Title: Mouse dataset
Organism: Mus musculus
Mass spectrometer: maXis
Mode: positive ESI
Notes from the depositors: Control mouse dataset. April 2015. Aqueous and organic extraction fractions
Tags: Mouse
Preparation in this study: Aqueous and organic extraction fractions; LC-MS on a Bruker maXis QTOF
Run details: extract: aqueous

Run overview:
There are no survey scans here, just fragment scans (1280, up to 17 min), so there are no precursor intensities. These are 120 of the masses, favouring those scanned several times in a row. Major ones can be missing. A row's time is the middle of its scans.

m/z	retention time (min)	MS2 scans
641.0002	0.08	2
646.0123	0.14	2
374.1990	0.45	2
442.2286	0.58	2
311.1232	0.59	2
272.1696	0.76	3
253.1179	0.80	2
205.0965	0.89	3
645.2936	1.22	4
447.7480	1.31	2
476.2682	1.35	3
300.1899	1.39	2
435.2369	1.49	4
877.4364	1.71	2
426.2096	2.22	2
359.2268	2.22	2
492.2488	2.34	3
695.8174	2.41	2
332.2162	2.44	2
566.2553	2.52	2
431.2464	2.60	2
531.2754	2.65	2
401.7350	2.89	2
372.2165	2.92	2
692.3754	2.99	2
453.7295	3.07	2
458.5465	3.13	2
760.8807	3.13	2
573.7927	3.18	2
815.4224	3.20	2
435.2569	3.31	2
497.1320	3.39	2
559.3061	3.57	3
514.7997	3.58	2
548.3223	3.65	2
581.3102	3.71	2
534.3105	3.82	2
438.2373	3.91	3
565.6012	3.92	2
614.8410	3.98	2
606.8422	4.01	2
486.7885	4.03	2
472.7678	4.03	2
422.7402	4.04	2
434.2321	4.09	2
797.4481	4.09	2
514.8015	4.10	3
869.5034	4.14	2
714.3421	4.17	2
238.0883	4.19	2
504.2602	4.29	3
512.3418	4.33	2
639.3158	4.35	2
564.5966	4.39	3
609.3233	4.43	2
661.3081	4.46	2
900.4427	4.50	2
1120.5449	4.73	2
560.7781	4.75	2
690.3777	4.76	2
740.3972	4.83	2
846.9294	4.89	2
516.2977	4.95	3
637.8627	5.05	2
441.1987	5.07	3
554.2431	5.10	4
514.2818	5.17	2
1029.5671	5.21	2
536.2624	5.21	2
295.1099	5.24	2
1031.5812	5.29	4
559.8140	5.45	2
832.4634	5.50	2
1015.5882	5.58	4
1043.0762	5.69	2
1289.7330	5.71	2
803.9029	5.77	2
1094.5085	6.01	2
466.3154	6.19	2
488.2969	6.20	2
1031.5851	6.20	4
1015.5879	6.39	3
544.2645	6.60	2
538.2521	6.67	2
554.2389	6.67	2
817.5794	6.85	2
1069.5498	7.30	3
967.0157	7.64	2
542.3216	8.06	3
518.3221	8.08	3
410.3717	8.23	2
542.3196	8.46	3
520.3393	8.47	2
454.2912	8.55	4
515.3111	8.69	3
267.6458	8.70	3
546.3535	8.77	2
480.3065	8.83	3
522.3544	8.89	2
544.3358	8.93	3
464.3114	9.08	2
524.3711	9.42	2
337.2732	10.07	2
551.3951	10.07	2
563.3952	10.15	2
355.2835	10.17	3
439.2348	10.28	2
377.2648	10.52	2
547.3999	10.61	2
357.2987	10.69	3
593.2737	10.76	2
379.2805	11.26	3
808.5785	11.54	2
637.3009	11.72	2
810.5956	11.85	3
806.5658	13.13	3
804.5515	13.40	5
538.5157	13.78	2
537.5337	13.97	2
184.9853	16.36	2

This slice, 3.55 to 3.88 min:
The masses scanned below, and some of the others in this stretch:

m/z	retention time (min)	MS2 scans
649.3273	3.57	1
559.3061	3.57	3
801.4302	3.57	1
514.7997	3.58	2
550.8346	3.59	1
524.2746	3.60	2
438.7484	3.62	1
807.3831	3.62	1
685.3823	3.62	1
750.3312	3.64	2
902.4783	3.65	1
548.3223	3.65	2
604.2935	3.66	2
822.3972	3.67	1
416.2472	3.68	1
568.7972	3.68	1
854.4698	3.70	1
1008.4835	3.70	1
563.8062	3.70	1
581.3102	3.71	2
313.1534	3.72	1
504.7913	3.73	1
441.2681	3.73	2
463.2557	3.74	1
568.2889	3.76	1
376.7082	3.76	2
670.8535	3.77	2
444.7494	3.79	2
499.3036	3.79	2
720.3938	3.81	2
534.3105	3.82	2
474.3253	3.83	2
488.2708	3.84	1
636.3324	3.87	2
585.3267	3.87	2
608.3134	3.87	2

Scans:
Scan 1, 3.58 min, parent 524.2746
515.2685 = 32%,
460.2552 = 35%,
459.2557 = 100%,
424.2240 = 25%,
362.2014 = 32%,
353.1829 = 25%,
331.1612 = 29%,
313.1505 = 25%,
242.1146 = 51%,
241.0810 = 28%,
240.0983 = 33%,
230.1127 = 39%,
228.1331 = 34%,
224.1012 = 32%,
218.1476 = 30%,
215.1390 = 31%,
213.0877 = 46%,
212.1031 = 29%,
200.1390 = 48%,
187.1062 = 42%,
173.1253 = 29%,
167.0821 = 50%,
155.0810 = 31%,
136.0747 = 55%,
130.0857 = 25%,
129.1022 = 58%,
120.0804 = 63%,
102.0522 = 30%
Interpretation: By mass alone: 155.0810 C7H11N2O2+, 136.0747 C8H10NO+, 130.0857 C6H12NO2+. Often a marker: 136.0747 (tyrosine immonium); isomers are possible. Formula candidates: C24H43N3NaO6S+, score 0.10. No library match.

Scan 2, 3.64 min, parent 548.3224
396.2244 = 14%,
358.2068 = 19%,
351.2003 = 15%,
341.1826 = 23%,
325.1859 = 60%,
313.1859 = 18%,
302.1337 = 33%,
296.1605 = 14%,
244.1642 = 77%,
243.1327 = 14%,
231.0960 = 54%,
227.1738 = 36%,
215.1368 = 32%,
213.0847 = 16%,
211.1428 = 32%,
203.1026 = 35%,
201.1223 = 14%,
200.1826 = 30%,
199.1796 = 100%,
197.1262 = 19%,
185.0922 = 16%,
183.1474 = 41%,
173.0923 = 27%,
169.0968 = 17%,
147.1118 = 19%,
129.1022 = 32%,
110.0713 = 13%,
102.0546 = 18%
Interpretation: Best ion formula, uncertain: C27H50NO8S+. This spectrum alone may not be enough to confirm it. Some main peaks are unassigned, so the spectrum may be mixed.

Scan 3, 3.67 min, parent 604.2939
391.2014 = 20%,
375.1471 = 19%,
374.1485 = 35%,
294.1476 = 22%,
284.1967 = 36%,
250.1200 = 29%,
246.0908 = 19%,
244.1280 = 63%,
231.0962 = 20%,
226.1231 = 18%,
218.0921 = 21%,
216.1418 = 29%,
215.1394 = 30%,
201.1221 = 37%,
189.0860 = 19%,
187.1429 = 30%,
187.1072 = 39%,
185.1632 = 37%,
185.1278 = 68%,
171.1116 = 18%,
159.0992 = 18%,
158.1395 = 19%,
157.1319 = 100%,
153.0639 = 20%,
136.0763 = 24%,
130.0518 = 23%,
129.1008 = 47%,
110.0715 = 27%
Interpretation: Best ion formula, uncertain: C29H42N5O9+. This spectrum alone may not be enough to confirm it.
Peak formulas, by exact mass:
  m/z 391.2014 C24H27N2O3+
  m/z 294.1476 C19H20NO2+
  m/z 250.1200 C15H14N4+•
  m/z 246.0908 C17H12NO+
  m/z 244.1280 C10H18N3O4+
  m/z 231.0962 C9H15N2O5+
  m/z 218.0921 C11H12N3O2+
  m/z 201.1221 C9H17N2O3+
  m/z 189.0860 C7H13N2O4+
  m/z 187.1429 C9H19N2O2+
  m/z 187.1072 C8H15N2O3+
  m/z 185.1632 C10H21N2O+
  m/z 185.1278 C9H17N2O2+
  m/z 171.1116 C8H15N2O2+
  m/z 158.1395 C6H16N5+
  m/z 153.0639 C5H7N5O+•
  m/z 130.0518 C8H6N2+•
  m/z 110.0715 C5H8N3+
Chance of each structure for C29H41N5O9 [M+H]+:
  39% beta-casochemotide-1, CC(C)C(NC(=O)C1CCCN1C(=O)C(N)Cc1ccc(O)cc1)C(=O)NC(CCC(=O)O)C(=O)N1CCCC1C(=O)O
  61% not listed

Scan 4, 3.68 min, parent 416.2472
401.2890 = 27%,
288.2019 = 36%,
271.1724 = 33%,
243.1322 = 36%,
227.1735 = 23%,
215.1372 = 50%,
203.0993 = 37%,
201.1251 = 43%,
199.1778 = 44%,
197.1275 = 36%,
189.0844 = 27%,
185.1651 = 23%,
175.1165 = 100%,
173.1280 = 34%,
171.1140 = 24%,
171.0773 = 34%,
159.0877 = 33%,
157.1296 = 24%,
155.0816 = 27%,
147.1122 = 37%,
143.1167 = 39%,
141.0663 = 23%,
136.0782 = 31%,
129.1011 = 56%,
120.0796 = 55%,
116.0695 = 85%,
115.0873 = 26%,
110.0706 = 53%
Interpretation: By mass alone: 173.1280 C8H17N2O2+, 147.1122 C6H15N2O2+, 116.0695 C5H10NO2+, 110.0706 C5H8N3+. Often a marker: 110.0706 (histidine immonium); isomers are possible. No confident formula. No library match.

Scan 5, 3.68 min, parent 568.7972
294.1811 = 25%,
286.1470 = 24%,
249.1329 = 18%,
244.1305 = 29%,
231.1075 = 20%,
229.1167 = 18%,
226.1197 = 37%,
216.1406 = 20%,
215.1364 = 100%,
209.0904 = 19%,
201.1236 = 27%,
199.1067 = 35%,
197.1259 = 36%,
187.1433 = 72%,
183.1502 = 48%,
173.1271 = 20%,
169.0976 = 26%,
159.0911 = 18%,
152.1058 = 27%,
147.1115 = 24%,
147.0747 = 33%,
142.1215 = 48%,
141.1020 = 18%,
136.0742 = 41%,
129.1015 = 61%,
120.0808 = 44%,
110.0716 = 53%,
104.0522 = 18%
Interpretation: By mass alone: 159.0911 C10H11N2+, 141.1020 C7H13N2O+. Often a marker: 159.0911 (tryptophan immonium); isomers are possible. No confident formula. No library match.

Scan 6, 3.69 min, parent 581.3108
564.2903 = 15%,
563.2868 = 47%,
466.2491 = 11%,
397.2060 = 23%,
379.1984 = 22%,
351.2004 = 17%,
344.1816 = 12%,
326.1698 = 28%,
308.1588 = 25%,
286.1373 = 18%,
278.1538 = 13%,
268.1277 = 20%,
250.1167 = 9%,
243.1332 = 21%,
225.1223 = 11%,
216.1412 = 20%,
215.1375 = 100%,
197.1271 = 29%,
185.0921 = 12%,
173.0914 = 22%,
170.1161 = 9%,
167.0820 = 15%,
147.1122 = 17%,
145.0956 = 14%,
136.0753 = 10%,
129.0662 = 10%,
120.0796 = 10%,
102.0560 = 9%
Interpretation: By mass alone: 173.0914 C7H13N2O3+, 147.1122 C6H15N2O2+, 136.0753 C8H10NO+. No confident formula. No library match.

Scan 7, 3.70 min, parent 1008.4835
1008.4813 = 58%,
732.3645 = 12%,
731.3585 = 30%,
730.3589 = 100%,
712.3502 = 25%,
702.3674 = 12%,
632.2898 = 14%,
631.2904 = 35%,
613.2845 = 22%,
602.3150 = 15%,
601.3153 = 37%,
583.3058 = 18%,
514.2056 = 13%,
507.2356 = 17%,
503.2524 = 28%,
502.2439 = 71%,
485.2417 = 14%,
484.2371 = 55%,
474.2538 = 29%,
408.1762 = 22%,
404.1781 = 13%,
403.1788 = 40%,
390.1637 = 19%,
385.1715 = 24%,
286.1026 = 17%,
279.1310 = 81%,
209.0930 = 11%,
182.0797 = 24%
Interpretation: Best ion formula, uncertain: C45H70N9O17+.
Peak formulas, by exact mass:
  m/z 1008.4813 C45H70N9O17+ (precursor)
  m/z 404.1781 C16H22N9O4+
  m/z 390.1637 C19H24N3O6+
  m/z 209.0930 C13H11N3+•
  m/z 182.0797 C9H12NO3+

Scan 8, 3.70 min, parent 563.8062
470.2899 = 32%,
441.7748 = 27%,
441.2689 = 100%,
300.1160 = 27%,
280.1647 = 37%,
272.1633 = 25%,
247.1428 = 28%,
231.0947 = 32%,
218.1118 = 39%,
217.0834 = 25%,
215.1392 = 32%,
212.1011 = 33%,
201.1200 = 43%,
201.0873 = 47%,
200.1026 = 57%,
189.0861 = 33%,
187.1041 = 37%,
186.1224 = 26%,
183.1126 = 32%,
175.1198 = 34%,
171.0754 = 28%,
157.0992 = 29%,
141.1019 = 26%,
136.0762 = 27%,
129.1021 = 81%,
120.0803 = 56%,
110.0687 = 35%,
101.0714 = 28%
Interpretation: By mass alone: 171.0754 C7H11N2O3+, 141.1019 C7H13N2O+. No confident formula. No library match.

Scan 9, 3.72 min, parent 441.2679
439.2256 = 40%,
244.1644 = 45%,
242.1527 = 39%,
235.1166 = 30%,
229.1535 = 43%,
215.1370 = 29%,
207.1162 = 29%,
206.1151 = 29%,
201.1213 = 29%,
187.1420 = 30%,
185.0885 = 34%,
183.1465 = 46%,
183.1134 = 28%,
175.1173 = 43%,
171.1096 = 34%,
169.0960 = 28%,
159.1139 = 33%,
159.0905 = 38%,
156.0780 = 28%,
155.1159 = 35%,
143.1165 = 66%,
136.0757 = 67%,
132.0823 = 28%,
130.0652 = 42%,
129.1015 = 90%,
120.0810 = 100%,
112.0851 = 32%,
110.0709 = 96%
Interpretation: By mass alone: 159.0905 C10H11N2+, 110.0709 C5H8N3+. Often a marker: 159.0905 (tryptophan immonium), 110.0709 (histidine immonium); isomers are possible. No confident formula. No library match.

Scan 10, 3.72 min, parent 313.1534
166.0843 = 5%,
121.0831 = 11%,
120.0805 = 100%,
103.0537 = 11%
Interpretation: Likely Phe-Phe, NC(Cc1ccccc1)C(=O)NC(Cc1ccccc1)C(=O)O or a close isomer (C18H20N2O3, [M+H]+). Likely class: Carboxylic acids and derivatives.
Peak formulas, by exact mass:
  m/z 103.0537 C8H7+

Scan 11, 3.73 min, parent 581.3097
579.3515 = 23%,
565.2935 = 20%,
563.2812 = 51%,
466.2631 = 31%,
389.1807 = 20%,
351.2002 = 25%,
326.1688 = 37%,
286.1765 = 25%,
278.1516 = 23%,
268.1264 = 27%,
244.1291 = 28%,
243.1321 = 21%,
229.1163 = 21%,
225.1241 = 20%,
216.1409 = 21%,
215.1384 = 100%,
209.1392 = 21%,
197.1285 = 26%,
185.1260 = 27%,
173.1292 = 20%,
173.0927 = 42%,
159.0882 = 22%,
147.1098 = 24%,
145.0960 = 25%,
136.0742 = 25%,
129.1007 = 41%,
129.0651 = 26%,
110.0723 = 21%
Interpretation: By mass alone: 145.0960 C6H13N2O2+, 129.0651 C5H9N2O2+. No confident formula. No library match.

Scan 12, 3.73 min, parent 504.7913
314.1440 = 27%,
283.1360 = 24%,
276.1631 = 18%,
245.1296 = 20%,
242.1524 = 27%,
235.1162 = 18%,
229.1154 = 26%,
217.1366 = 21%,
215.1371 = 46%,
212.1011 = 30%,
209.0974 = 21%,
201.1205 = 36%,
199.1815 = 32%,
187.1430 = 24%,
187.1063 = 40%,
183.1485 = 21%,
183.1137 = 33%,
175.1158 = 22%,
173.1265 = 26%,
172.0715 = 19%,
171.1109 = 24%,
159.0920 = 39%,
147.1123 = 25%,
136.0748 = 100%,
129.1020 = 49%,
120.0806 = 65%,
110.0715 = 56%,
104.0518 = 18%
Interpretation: By mass alone: 147.1123 C6H15N2O2+, 136.0748 C8H10NO+. Often a marker: 136.0748 (tyrosine immonium); isomers are possible. No confident formula. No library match.

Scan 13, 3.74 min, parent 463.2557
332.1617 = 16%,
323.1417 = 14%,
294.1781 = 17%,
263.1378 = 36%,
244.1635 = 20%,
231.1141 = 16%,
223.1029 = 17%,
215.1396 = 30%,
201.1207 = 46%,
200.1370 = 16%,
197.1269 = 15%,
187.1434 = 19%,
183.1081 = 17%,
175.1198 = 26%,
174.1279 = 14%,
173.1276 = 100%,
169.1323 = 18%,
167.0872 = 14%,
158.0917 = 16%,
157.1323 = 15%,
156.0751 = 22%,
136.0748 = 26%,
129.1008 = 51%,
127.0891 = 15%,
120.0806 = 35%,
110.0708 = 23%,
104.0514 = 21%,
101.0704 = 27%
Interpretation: By mass alone: 173.1276 C8H17N2O2+, 158.0917 C6H12N3O2+, 136.0748 C8H10NO+, 110.0708 C5H8N3+, 101.0704 C4H9N2O+. Often a marker: 136.0748 (tyrosine immonium), 110.0708 (histidine immonium); isomers are possible. No confident formula. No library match.

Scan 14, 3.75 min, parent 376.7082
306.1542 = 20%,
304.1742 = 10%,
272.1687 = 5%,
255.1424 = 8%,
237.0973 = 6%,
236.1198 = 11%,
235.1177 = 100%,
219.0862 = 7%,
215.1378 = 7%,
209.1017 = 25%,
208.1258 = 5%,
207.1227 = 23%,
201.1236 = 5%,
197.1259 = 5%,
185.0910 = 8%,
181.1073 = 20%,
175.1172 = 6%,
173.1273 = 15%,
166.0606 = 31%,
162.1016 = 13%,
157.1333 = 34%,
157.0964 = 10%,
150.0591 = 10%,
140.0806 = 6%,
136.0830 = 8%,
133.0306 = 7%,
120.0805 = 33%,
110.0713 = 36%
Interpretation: By mass alone: 162.1016 C9H12N3+, 157.1333 C8H17N2O+, 157.0964 C7H13N2O2+, 140.0806 C6H10N3O+. No confident formula. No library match.

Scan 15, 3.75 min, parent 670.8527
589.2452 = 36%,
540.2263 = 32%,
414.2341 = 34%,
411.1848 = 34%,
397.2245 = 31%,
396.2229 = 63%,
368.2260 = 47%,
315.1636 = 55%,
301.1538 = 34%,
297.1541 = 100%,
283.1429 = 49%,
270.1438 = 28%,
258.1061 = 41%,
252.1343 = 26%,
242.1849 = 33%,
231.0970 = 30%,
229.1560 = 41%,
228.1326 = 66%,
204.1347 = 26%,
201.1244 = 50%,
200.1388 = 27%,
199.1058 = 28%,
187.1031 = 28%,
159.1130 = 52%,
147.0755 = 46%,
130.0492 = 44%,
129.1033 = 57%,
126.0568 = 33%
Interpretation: By mass alone: 147.0755 C5H11N2O3+, 130.0492 C5H8NO3+. No confident formula. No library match.

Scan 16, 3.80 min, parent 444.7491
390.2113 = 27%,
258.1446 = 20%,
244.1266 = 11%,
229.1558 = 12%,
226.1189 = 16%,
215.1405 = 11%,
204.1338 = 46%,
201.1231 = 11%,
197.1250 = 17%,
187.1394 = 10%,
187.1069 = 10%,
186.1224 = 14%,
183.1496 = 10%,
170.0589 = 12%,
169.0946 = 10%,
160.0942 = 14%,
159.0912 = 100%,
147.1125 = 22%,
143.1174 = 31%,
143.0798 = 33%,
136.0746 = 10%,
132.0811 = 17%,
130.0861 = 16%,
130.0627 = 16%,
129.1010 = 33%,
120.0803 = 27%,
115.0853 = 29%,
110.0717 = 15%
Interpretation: By mass alone: 159.0912 C10H11N2+, 147.1125 C6H15N2O2+, 143.1174 C7H15N2O+, 130.0861 C6H12NO2+. Often a marker: 159.0912 (tryptophan immonium); isomers are possible. No confident formula. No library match.

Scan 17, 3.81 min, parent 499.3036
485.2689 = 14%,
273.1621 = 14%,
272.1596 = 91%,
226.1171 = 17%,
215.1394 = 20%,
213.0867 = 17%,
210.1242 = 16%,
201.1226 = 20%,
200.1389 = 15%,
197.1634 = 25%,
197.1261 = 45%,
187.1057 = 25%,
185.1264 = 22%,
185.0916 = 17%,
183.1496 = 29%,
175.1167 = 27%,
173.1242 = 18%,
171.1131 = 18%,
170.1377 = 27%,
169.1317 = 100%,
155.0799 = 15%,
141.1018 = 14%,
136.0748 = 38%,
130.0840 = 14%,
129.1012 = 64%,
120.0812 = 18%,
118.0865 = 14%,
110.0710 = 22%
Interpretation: By mass alone: 141.1018 C7H13N2O+, 136.0748 C8H10NO+, 110.0710 C5H8N3+. Often a marker: 136.0748 (tyrosine immonium), 110.0710 (histidine immonium); isomers are possible. No confident formula. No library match.

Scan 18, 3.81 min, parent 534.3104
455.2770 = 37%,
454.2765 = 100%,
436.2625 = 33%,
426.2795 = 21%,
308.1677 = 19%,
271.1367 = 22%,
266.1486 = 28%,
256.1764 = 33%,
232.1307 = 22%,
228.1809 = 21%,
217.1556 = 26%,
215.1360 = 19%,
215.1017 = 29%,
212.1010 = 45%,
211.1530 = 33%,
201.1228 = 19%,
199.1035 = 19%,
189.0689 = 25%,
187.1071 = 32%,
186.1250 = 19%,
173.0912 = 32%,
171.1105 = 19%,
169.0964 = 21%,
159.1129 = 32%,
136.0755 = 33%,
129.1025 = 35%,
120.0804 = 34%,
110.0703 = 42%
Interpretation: By mass alone: 173.0912 C7H13N2O3+, 169.0964 C8H13N2O2+, 136.0755 C8H10NO+, 110.0703 C5H8N3+. Often a marker: 136.0755 (tyrosine immonium), 110.0703 (histidine immonium); isomers are possible. No confident formula. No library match.

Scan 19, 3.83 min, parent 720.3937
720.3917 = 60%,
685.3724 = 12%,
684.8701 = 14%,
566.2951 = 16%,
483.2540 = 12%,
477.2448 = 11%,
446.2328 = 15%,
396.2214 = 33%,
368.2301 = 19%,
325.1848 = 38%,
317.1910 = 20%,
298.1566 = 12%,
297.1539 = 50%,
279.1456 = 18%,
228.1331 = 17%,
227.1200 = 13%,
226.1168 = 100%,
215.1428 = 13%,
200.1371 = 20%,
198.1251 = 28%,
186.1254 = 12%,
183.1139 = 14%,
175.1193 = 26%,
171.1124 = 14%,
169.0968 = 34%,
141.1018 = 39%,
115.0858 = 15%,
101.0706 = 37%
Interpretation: By mass alone: 171.1124 C8H15N2O2+, 169.0968 C8H13N2O2+, 141.1018 C7H13N2O+, 115.0858 C5H11N2O+, 101.0706 C4H9N2O+. No confident formula. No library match.

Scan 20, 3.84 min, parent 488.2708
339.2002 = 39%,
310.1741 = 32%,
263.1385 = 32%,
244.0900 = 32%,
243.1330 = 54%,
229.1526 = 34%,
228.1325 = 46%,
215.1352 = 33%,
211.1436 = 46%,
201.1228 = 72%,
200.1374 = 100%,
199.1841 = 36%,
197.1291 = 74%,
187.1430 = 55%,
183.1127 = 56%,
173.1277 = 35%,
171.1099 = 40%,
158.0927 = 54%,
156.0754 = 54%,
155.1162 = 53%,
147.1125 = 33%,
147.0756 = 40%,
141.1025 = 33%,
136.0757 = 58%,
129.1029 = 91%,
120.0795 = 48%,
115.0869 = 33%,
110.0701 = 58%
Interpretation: Best ion formula, uncertain: C21H38N5O8+. This spectrum alone may not be enough to confirm it.
Peak formulas, by exact mass:
  m/z 310.1741 C15H24N3O4+
  m/z 263.1385 C14H19N2O3+
  m/z 243.1330 C11H19N2O4+
  m/z 228.1325 C10H18N3O3+
  m/z 211.1436 C11H19N2O2+
  m/z 201.1228 C9H17N2O3+
  m/z 187.1430 C9H19N2O2+
  m/z 183.1127 C9H15N2O2+
  m/z 173.1277 C8H17N2O2+
  m/z 156.0754 C6H10N3O2+
  m/z 147.1125 C6H15N2O2+
  m/z 147.0756 C5H11N2O3+
  m/z 141.1025 C7H13N2O+
  m/z 136.0757 C8H10NO+
  m/z 115.0869 C5H11N2O+
  m/z 110.0701 C5H8N3+

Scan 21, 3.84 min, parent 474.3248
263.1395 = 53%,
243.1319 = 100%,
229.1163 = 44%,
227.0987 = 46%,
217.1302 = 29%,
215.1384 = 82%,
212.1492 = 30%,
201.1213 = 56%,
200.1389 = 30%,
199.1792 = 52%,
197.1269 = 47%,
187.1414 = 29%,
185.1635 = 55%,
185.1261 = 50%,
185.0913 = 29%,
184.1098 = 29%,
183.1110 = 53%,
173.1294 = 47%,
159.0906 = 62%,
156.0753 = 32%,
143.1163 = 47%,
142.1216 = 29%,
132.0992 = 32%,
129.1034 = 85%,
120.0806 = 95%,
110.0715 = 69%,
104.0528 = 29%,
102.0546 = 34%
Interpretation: By mass alone: 159.0906 C10H11N2+, 102.0546 C4H8NO2+. Often a marker: 159.0906 (tryptophan immonium); isomers are possible. No confident formula. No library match.

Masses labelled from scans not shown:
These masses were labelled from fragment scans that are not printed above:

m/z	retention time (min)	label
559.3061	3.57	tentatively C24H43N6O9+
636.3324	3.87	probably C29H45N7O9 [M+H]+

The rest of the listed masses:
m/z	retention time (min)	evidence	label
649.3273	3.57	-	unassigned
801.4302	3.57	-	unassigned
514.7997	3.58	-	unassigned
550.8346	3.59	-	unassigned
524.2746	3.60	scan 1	unassigned
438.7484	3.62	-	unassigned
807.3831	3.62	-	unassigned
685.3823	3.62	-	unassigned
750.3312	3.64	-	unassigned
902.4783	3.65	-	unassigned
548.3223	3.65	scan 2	tentatively C27H50NO8S+ (the spectrum may be mixed)
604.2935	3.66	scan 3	tentatively C29H42N5O9+
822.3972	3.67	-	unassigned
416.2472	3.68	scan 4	unassigned
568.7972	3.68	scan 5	unassigned
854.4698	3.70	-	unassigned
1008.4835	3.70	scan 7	tentatively C45H70N9O17+
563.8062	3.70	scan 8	unassigned
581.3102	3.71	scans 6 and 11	unassigned
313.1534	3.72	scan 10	likely Phe-Phe or an isomer, C18H20N2O3 [M+H]+
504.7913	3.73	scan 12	unassigned
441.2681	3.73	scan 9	unassigned
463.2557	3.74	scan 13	unassigned
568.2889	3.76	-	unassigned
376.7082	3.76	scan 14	unassigned
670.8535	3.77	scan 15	unassigned
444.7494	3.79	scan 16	unassigned
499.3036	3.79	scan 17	unassigned
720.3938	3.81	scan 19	unassigned
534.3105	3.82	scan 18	unassigned
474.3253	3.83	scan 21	unassigned
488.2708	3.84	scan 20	tentatively C21H38N5O8+
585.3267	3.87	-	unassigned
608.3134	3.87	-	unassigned